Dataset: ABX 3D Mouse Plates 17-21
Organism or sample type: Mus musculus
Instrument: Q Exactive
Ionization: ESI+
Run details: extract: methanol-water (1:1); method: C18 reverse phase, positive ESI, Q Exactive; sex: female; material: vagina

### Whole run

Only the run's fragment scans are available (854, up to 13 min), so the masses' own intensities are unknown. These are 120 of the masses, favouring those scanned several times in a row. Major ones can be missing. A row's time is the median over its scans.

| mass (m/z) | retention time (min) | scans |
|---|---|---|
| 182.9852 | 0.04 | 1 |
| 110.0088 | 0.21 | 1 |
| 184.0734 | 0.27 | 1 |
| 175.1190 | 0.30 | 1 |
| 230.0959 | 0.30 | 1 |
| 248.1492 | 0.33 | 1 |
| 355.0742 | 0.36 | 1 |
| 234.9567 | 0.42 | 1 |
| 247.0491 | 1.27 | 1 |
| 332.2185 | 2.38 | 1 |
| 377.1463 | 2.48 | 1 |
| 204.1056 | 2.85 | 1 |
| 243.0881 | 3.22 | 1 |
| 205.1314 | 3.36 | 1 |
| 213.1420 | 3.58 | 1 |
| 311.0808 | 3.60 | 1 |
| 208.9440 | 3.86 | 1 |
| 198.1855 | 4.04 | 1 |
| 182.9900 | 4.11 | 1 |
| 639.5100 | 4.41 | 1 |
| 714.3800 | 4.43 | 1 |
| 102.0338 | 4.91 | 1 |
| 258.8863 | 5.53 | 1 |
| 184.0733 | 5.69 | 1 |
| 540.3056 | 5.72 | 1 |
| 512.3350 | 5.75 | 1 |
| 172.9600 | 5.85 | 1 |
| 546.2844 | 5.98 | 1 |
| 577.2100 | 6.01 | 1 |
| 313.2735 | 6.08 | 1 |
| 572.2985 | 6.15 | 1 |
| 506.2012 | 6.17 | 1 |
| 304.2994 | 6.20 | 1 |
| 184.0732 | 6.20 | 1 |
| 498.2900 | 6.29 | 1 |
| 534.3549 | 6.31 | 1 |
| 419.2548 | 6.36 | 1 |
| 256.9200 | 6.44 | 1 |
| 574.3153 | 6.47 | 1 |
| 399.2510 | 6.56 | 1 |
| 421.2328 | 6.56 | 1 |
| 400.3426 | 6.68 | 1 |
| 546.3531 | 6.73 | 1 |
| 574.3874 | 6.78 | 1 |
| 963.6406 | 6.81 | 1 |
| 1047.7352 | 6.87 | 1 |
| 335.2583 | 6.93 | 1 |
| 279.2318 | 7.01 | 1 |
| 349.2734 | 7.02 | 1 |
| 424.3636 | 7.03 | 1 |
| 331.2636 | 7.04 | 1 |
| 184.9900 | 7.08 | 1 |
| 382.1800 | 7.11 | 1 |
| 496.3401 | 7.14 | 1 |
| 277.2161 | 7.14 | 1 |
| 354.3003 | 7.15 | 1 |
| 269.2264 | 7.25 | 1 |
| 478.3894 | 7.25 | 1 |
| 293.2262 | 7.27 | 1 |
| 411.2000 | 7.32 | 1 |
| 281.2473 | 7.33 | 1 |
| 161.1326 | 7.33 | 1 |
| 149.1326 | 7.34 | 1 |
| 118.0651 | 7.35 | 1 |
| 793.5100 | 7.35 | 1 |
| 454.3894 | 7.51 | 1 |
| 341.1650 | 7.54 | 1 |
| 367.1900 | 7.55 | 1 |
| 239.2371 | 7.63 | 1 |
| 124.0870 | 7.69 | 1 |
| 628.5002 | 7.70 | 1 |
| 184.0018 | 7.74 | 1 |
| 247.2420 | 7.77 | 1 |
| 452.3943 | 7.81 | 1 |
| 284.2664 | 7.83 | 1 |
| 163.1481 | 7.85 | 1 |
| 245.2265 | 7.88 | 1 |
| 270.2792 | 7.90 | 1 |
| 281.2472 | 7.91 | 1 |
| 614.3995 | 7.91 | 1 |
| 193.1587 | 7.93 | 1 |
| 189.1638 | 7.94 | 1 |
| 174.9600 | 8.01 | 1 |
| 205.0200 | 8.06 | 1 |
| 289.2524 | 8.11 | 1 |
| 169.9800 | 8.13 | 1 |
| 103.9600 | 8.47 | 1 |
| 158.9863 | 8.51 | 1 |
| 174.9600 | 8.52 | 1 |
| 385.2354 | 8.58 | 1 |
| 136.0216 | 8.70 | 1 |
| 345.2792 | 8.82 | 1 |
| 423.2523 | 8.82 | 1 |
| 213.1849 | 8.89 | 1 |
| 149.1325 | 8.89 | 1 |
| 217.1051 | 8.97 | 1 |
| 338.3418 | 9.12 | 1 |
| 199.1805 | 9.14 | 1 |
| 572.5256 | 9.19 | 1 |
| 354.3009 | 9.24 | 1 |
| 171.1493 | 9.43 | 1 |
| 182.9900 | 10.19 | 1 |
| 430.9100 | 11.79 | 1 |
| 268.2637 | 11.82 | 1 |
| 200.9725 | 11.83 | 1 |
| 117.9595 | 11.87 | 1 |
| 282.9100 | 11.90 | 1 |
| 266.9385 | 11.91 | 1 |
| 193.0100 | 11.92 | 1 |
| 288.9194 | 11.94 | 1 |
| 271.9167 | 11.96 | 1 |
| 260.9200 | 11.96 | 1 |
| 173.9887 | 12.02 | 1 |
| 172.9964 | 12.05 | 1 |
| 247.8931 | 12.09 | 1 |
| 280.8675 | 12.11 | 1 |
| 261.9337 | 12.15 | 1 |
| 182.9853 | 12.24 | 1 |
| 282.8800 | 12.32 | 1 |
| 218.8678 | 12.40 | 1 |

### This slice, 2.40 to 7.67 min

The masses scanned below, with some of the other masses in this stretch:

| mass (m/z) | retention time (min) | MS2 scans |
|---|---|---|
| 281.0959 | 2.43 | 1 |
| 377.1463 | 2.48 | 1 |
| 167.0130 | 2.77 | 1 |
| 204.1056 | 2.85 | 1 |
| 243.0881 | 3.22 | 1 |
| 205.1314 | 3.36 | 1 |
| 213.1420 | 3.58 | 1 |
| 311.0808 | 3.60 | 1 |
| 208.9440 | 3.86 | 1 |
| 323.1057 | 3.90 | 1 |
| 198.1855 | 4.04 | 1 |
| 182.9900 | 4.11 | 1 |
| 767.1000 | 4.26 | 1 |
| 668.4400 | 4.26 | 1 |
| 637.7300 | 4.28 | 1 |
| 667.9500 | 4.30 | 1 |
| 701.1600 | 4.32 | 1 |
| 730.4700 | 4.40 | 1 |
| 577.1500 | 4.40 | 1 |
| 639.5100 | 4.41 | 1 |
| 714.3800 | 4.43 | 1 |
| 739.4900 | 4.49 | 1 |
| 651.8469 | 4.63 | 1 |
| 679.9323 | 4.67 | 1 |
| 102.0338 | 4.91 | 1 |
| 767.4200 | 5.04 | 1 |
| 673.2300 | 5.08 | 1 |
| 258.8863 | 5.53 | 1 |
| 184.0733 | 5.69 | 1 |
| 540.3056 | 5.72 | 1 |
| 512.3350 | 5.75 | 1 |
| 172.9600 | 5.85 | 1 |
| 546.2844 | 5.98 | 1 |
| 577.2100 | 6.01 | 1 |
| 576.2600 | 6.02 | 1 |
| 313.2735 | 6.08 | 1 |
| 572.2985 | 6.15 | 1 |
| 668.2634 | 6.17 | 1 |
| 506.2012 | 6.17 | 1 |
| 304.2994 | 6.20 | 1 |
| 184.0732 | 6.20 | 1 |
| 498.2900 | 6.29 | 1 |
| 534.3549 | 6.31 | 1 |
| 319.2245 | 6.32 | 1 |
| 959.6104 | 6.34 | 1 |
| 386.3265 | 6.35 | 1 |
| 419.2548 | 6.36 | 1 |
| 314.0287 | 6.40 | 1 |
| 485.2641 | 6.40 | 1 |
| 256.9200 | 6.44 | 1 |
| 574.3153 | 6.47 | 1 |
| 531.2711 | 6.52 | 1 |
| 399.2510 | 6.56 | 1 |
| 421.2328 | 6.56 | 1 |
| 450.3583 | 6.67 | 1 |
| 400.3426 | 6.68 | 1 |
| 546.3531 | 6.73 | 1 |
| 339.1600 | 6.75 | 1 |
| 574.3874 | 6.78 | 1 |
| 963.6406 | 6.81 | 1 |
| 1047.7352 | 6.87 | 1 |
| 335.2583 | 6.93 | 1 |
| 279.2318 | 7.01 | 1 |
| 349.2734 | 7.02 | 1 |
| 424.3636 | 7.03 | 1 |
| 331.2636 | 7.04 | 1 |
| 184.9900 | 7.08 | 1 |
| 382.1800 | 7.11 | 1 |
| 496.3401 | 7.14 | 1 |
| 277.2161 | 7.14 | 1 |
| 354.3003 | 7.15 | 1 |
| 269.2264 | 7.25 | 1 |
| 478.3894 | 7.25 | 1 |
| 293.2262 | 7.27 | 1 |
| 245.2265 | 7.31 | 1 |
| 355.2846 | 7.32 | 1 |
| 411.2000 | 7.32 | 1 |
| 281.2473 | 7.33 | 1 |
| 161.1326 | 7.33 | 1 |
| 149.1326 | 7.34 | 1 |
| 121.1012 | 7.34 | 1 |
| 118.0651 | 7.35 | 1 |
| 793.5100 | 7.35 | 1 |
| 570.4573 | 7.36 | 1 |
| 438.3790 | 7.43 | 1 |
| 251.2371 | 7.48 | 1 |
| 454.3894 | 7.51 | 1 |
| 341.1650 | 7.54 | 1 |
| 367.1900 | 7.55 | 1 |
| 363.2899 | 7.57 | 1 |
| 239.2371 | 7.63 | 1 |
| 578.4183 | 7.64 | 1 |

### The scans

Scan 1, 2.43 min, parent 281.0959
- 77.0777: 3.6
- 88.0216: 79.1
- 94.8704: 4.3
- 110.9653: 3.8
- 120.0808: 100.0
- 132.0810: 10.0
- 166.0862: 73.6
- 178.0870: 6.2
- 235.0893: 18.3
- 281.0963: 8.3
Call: Neutral losses: CH2O2 to 235.0893. [M+H]+ of C13H16N2O3S; probably 3-phenyl-2-(1,3-thiazolidine-4-carbonylamino)propanoic acid, O=C(O)C(Cc1ccccc1)NC(=O)C1CSCN1 or a near isomer. Estimated probability 0.70.

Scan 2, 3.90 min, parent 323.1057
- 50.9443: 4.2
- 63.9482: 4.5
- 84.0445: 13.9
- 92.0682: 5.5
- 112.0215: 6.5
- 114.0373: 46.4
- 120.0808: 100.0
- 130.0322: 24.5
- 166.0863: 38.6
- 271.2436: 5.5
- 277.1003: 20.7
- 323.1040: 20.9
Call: Neutral losses: CH2O2 to 277.1003. Candidate ion formulas, none certain: C15H19N2O4S+, score 0.87. If right, neutral C15H18N2O4S, [M+H]+. Assuming C15H19N2O4S+: fragment formulas: 166.0863 C9H12NO2+, 120.0808 C8H10N+, 114.0373 C5H8NS+.

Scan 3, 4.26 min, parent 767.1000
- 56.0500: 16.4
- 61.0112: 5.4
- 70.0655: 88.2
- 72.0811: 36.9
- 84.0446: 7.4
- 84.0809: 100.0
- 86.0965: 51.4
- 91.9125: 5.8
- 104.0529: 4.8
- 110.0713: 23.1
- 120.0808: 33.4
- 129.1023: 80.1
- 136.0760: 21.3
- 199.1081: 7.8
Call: By mass alone: 129.1023 C6H13N2O+, 86.0965 C5H12N+, 84.0809 C5H10N+, 72.0811 C4H10N+, 70.0655 C4H8N+. Commonly read as 86.0965 (leucine or isoleucine immonium), 84.0809 (lysine or pipecolate immonium), 70.0655 (proline immonium), though other structures fit.

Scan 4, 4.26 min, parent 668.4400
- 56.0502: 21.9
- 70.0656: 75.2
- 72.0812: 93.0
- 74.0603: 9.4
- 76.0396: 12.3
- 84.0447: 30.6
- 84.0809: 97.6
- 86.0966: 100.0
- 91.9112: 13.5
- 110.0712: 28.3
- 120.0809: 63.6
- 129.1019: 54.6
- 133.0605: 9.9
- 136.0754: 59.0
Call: By mass alone: 120.0809 C8H10N+, 86.0966 C5H12N+, 84.0809 C5H10N+, 72.0812 C4H10N+, 70.0656 C4H8N+. Commonly read as 120.0809 (phenylalanine immonium), 86.0966 (leucine or isoleucine immonium), 84.0809 (lysine or pipecolate immonium), though other structures fit.

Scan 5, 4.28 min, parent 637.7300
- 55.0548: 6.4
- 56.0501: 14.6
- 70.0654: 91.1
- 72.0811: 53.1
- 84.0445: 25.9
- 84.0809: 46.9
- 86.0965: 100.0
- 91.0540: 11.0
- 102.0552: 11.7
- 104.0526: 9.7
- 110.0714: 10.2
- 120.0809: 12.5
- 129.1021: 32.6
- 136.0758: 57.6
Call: By mass alone: 136.0758 C8H10NO+, 86.0965 C5H12N+, 84.0809 C5H10N+, 72.0811 C4H10N+, 70.0654 C4H8N+. Commonly read as 136.0758 (tyrosine immonium), 86.0965 (leucine or isoleucine immonium), 84.0809 (lysine or pipecolate immonium), though other structures fit.

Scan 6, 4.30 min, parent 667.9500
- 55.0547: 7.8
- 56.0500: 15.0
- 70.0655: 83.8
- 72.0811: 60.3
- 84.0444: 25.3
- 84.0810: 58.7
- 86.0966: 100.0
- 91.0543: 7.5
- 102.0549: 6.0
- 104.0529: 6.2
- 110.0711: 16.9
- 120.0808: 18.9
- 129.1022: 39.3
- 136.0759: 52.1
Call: By mass alone: 136.0759 C8H10NO+, 86.0966 C5H12N+, 84.0810 C5H10N+, 72.0811 C4H10N+, 70.0655 C4H8N+. Commonly read as 136.0759 (tyrosine immonium), 86.0966 (leucine or isoleucine immonium), 84.0810 (lysine or pipecolate immonium), though other structures fit.

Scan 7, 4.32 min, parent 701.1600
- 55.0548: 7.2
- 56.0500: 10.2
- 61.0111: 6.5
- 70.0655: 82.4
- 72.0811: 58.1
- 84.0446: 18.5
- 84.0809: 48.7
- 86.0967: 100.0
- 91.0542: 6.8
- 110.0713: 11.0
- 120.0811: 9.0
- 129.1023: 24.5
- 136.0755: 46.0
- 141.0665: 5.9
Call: By mass alone: 136.0755 C8H10NO+, 86.0967 C5H12N+, 84.0809 C5H10N+, 72.0811 C4H10N+, 70.0655 C4H8N+. Commonly read as 136.0755 (tyrosine immonium), 86.0967 (leucine or isoleucine immonium), 84.0809 (lysine or pipecolate immonium), though other structures fit.

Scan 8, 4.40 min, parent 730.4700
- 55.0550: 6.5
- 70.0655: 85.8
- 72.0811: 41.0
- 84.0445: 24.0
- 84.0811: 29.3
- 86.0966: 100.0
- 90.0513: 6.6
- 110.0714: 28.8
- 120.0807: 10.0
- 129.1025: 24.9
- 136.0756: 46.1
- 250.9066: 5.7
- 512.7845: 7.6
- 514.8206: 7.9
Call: By mass alone: 136.0756 C8H10NO+, 86.0966 C5H12N+, 84.0811 C5H10N+, 72.0811 C4H10N+, 70.0655 C4H8N+. Commonly read as 136.0756 (tyrosine immonium), 86.0966 (leucine or isoleucine immonium), 84.0811 (lysine or pipecolate immonium), though other structures fit.

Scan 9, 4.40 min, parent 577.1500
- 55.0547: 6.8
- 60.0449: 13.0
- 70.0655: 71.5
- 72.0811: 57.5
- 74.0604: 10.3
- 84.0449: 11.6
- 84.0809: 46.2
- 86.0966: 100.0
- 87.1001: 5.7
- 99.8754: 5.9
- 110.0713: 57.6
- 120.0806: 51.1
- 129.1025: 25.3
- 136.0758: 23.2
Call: By mass alone: 120.0806 C8H10N+, 110.0713 C5H8N3+, 86.0966 C5H12N+, 72.0811 C4H10N+, 70.0655 C4H8N+. Commonly read as 120.0806 (phenylalanine immonium), 110.0713 (histidine immonium), 86.0966 (leucine or isoleucine immonium), though other structures fit.

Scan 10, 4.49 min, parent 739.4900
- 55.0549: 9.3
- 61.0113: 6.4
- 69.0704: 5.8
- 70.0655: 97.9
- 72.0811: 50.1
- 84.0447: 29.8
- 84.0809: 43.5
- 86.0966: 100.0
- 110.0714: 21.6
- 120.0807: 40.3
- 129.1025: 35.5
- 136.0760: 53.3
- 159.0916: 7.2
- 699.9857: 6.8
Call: By mass alone: 136.0760 C8H10NO+, 86.0966 C5H12N+, 84.0809 C5H10N+, 72.0811 C4H10N+, 70.0655 C4H8N+. Commonly read as 136.0760 (tyrosine immonium), 86.0966 (leucine or isoleucine immonium), 84.0809 (lysine or pipecolate immonium), though other structures fit. Candidate ion formulas, none certain: C43H67N2O8+, score 0.23.

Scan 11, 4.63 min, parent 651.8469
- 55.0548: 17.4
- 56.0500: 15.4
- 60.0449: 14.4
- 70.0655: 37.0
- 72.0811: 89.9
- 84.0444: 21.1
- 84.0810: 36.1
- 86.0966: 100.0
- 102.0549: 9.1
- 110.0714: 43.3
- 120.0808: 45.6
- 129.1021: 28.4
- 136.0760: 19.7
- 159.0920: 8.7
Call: By mass alone: 120.0808 C8H10N+, 110.0714 C5H8N3+, 86.0966 C5H12N+, 72.0811 C4H10N+, 70.0655 C4H8N+. Commonly read as 120.0808 (phenylalanine immonium), 110.0714 (histidine immonium), 86.0966 (leucine or isoleucine immonium), though other structures fit.

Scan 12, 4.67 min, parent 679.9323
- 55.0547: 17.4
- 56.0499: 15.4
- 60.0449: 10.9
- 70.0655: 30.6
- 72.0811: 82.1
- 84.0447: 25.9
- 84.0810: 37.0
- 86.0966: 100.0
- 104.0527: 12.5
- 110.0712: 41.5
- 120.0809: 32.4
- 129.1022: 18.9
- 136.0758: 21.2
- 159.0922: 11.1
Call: By mass alone: 120.0809 C8H10N+, 110.0712 C5H8N3+, 86.0966 C5H12N+, 84.0810 C5H10N+, 72.0811 C4H10N+. Commonly read as 120.0809 (phenylalanine immonium), 110.0712 (histidine immonium), 86.0966 (leucine or isoleucine immonium), though other structures fit.

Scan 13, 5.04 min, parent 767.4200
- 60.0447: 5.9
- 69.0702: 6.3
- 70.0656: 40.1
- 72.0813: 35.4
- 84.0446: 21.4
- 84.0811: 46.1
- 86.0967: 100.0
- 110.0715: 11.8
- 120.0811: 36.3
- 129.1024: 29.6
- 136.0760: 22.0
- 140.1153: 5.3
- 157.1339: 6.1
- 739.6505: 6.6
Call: By mass alone: 120.0811 C8H10N+, 86.0967 C5H12N+, 84.0811 C5H10N+, 72.0813 C4H10N+, 70.0656 C4H8N+. Commonly read as 120.0811 (phenylalanine immonium), 86.0967 (leucine or isoleucine immonium), 84.0811 (lysine or pipecolate immonium), though other structures fit.

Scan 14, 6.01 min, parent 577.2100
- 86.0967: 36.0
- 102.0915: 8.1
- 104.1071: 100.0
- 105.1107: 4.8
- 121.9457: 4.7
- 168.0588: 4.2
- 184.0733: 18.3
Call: By mass alone: 104.1071 C5H14NO+, 102.0915 C5H12NO+, 86.0967 C5H12N+. Commonly read as 104.1071 (choline), though other structures fit.

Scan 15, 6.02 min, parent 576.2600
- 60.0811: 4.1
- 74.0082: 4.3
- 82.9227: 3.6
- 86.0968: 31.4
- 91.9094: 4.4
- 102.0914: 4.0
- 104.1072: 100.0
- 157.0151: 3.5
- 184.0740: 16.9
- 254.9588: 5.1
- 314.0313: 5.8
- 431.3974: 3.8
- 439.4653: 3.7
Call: By mass alone: 104.1072 C5H14NO+, 86.0968 C5H12N+. Commonly read as 104.1072 (choline), though other structures fit.

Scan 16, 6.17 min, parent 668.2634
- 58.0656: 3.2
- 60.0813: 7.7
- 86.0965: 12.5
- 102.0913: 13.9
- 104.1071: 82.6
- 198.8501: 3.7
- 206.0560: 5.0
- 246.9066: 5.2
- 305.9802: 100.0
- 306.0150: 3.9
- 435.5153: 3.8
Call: By mass alone: 104.1071 C5H14NO+, 102.0913 C5H12NO+, 86.0965 C5H12N+, 60.0813 C3H10N+. Commonly read as 104.1071 (choline), though other structures fit.

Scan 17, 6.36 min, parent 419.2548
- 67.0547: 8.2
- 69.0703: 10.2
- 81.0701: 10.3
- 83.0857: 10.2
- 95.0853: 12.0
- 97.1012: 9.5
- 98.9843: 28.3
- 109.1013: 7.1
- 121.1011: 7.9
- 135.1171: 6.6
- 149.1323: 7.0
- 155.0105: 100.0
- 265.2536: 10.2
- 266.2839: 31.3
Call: Fragments: 155.0105 C3H8O5P+, 98.9843 H4O4P+. The ion is C21H40O6P+. Estimated probability 0.95.

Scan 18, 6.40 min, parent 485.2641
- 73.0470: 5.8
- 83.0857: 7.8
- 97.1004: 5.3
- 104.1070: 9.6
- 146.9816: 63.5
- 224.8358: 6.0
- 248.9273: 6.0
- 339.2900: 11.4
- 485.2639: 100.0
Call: Tentative composition C23H43NaO7P+. Another ion of the same compound would help confirm this. Estimated probability 0.77.

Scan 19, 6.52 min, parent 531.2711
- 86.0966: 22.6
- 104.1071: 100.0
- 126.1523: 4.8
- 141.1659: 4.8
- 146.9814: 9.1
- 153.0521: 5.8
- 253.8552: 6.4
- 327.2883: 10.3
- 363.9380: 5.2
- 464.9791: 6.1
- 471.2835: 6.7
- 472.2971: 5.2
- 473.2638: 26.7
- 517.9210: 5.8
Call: By mass alone: 104.1071 C5H14NO+, 86.0966 C5H12N+. Commonly read as 104.1071 (choline), 86.0966 (leucine or isoleucine immonium), though other structures fit.

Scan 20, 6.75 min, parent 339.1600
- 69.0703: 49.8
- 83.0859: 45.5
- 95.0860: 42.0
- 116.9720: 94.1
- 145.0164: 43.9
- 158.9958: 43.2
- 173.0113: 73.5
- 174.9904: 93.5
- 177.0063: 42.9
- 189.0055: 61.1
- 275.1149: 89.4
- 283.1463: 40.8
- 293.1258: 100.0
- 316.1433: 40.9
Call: By mass alone: 95.0860 C7H11+, 83.0859 C6H11+, 69.0703 C5H9+.

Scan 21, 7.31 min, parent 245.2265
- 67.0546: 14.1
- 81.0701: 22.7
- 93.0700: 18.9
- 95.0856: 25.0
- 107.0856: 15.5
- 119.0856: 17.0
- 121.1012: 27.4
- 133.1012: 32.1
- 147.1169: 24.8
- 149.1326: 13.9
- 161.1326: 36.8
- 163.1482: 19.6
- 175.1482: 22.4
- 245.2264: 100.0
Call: The ion is C18H29+. Estimated probability 1.00.

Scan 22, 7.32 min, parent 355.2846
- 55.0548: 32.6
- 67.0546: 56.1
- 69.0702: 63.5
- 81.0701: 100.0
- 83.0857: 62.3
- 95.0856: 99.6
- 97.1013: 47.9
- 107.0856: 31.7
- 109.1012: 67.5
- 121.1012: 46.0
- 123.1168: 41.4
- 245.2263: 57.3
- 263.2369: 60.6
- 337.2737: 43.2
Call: Assigned product ions: 95.0856 C7H11+, 81.0701 C6H9+. Likely formula C21H38O4 ([M+H]+, ion C21H39O4+). Estimated probability 0.95.

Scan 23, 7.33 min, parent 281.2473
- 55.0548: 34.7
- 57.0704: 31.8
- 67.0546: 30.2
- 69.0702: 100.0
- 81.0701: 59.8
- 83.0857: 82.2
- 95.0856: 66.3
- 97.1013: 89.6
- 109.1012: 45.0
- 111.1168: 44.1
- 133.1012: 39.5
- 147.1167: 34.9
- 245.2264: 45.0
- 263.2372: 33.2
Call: The ion is C18H33O2+. Estimated probability 1.00.

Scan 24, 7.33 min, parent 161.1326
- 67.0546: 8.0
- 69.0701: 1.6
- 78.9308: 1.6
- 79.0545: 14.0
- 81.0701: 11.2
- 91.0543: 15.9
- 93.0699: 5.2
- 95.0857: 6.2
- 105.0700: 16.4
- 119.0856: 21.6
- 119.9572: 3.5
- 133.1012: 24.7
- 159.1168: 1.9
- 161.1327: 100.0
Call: The ion is C12H17+. Possibly formed in the source. Estimated probability 0.99.

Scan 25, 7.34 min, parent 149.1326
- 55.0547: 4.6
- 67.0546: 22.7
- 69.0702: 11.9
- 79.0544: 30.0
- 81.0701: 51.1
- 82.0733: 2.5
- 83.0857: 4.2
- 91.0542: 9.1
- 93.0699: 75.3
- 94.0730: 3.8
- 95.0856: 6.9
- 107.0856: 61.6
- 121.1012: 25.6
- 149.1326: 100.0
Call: The ion is C11H17+. Estimated probability 1.00.

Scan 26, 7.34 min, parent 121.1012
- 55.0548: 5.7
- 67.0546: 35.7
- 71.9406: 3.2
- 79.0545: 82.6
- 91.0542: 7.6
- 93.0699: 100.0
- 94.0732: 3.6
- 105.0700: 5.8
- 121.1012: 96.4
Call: The ion is C9H13+. Estimated probability 1.00.

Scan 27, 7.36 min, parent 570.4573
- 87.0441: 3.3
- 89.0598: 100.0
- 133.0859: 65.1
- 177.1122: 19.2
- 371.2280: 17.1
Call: Likely formula C29H60O9 ([M+NH4]+, ion C29H64NO9+). Estimated probability 0.96.
Possible structures for C29H60O9 [M+NH4]+ (probability): 0.26 CCCCCCCCCCCC(C)OCCOCCOCCOCCOCCOCCOCCOCCO; 0.14 CCCCCCCCCCCCCOCCOCCOCCOCCOCCOCCOCCOCCO; 0.04 CCCCCCCCCCC(CC)OCCOCCOCCOCCOCCOCCOCCOCCO (in silico); 0.03 CCCCCCC(CCCCCC)OCCOCCOCCOCCOCCOCCOCCOCCO (in silico); 0.53 none of these

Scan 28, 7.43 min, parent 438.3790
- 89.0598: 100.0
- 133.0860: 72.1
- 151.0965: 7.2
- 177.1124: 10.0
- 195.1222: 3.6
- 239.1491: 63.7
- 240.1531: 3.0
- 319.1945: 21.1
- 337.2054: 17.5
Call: Likely formula C23H48O6 ([M+NH4]+, ion C23H52NO6+). Estimated probability 0.97.
Possible structures for C23H48O6 [M+NH4]+ (probability): 0.14 2-[2-[2-[2-(2-tridecoxyethoxy)ethoxy]ethoxy]ethoxy]ethanol, CCCCCCCCCCCCCOCCOCCOCCOCCOCCO; 0.09 CCCCCCCCCCCC(C)OCCOCCOCCOCCOCCO (in silico); 0.03 CCCCCCCC(CCCCC)OCCOCCOCCOCCOCCO; 0.74 none of these

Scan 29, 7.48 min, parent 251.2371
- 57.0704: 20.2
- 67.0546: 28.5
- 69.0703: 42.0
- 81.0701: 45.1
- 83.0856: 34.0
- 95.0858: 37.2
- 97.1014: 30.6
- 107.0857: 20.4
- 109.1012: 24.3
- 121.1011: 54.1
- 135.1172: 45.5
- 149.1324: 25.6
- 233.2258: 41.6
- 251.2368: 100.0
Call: Fragments: 233.2258 C17H29+, 135.1172 C10H15+, 121.1011 C9H13+, 95.0858 C7H11+, 81.0701 C6H9+, 69.0703 C5H9+. The ion is C17H31O+. Estimated probability 1.00.

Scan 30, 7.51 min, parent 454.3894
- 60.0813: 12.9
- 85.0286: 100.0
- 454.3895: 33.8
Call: Assigned product ions: 85.0286 C4H5O2+, 60.0813 C3H10N+. The ion is C27H52NO4+. Estimated probability 1.00.

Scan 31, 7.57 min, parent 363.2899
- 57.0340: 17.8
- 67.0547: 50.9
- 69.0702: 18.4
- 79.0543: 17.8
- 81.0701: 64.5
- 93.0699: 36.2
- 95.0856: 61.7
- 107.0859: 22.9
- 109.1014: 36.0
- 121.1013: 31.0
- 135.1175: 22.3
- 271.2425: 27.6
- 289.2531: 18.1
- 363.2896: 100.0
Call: The ion is C23H39O3+. Estimated probability 1.00.

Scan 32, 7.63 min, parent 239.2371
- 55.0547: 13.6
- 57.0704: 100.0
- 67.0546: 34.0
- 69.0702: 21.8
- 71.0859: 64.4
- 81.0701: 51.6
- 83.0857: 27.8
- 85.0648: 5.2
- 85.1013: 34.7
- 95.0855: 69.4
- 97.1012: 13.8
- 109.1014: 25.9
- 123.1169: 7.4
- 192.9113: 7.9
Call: The ion is C16H31O+. Estimated probability 1.00. Class: Fatty Acyls.

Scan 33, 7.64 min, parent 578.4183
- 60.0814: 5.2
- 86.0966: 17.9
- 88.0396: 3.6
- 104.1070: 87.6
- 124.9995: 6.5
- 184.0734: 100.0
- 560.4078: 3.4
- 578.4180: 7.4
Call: [M+H]+ of LPC 22:1, C30H60NO7P (rule-based lipid annotation).

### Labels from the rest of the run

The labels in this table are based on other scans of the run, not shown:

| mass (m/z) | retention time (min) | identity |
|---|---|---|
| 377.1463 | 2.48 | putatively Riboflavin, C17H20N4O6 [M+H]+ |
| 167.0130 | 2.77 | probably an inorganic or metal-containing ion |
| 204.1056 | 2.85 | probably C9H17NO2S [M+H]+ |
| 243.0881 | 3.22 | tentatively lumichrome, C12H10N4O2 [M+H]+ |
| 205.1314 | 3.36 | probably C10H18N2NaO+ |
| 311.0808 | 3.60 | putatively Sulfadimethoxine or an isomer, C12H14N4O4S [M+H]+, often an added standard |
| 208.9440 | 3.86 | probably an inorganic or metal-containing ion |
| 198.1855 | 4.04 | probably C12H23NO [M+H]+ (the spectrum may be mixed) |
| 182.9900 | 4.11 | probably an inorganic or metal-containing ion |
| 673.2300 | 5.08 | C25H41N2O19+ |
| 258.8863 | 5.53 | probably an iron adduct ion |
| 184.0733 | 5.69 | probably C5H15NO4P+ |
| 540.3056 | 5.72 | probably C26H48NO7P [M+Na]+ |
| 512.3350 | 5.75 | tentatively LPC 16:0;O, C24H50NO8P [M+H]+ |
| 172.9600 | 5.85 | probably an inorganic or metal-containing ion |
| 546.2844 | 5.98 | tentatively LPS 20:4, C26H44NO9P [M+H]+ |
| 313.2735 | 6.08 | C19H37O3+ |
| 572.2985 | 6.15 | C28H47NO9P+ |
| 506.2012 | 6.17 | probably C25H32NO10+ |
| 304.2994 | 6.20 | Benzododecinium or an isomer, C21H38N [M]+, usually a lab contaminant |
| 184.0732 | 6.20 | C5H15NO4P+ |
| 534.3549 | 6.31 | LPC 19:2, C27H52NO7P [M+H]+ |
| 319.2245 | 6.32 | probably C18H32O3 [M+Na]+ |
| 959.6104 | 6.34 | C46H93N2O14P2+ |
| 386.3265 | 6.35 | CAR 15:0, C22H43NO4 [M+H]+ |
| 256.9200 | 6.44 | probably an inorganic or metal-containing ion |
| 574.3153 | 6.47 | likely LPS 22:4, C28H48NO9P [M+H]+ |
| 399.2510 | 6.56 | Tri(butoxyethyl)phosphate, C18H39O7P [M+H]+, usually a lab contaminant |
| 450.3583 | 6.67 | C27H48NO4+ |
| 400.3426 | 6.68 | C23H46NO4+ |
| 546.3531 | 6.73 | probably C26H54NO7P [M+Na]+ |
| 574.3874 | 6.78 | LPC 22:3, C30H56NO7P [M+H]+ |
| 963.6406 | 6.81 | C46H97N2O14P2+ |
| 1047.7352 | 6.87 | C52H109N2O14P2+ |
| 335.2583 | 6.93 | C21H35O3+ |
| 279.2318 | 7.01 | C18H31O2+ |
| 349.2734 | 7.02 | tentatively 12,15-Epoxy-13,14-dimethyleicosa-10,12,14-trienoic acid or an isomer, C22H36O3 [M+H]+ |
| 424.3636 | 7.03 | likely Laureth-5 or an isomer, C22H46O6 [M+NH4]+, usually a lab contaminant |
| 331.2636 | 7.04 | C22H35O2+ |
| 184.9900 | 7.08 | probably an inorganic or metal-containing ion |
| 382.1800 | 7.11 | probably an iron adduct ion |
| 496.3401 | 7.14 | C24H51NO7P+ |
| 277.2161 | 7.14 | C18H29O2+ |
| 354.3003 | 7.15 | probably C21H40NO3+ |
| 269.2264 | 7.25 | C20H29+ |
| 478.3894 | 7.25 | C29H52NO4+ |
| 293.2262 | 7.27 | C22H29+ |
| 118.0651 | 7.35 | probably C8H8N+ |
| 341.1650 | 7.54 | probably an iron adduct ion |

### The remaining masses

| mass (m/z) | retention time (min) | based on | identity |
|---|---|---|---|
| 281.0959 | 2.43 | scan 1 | likely 3-phenyl-2-(1,3-thiazolidine-4-carbonylamino)propanoic acid or an isomer, C13H16N2O3S [M+H]+ |
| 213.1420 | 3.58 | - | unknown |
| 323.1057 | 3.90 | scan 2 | unknown |
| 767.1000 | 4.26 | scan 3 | unknown |
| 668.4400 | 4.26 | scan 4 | unknown |
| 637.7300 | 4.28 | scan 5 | unknown |
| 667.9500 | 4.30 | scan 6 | unknown |
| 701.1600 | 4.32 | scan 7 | unknown |
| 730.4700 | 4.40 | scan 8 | unknown |
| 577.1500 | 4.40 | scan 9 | unknown |
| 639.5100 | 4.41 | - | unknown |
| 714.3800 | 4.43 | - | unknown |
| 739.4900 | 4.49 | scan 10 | unknown |
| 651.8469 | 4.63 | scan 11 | unknown |
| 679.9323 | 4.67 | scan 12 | unknown |
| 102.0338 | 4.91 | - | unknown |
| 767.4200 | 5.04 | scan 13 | unknown |
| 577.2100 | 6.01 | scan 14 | unknown |
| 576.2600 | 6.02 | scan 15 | unknown |
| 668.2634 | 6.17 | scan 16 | unknown |
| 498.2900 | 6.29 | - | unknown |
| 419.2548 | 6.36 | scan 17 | C21H40O6P+ |
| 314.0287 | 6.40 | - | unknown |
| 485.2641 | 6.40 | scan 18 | tentatively C23H43NaO7P+ |
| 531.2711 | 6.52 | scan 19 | unknown |
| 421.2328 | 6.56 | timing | probably [M+Na]+ of the molecule that gives 399.2510 (Tri(butoxyethyl)phosphate), usually a lab contaminant |
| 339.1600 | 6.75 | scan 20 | unknown |
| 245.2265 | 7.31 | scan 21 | C18H29+ |
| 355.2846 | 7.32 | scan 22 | probably C21H38O4 [M+H]+ |
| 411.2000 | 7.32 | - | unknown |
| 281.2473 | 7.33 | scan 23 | C18H33O2+ |
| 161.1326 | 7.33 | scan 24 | C12H17+ |
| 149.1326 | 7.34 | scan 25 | C11H17+ |
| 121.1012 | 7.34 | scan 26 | C9H13+ |
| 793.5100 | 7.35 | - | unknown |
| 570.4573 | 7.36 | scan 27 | probably C29H60O9 [M+NH4]+ |
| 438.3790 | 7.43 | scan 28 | probably C23H48O6 [M+NH4]+ |
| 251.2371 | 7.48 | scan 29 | C17H31O+ |
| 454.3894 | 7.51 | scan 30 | C27H52NO4+ |
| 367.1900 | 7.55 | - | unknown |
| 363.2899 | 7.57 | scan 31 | C23H39O3+ |
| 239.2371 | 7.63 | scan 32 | C16H31O+ |
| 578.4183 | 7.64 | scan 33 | LPC 22:1, C30H60NO7P [M+H]+ |

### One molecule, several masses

- At 6.56 min, 2 masses probably come from one molecule, Tri(butoxyethyl)phosphate (C18H39O7P), usually a lab contaminant: 399.2510 [M+H]+ and 421.2328 [M+Na]+.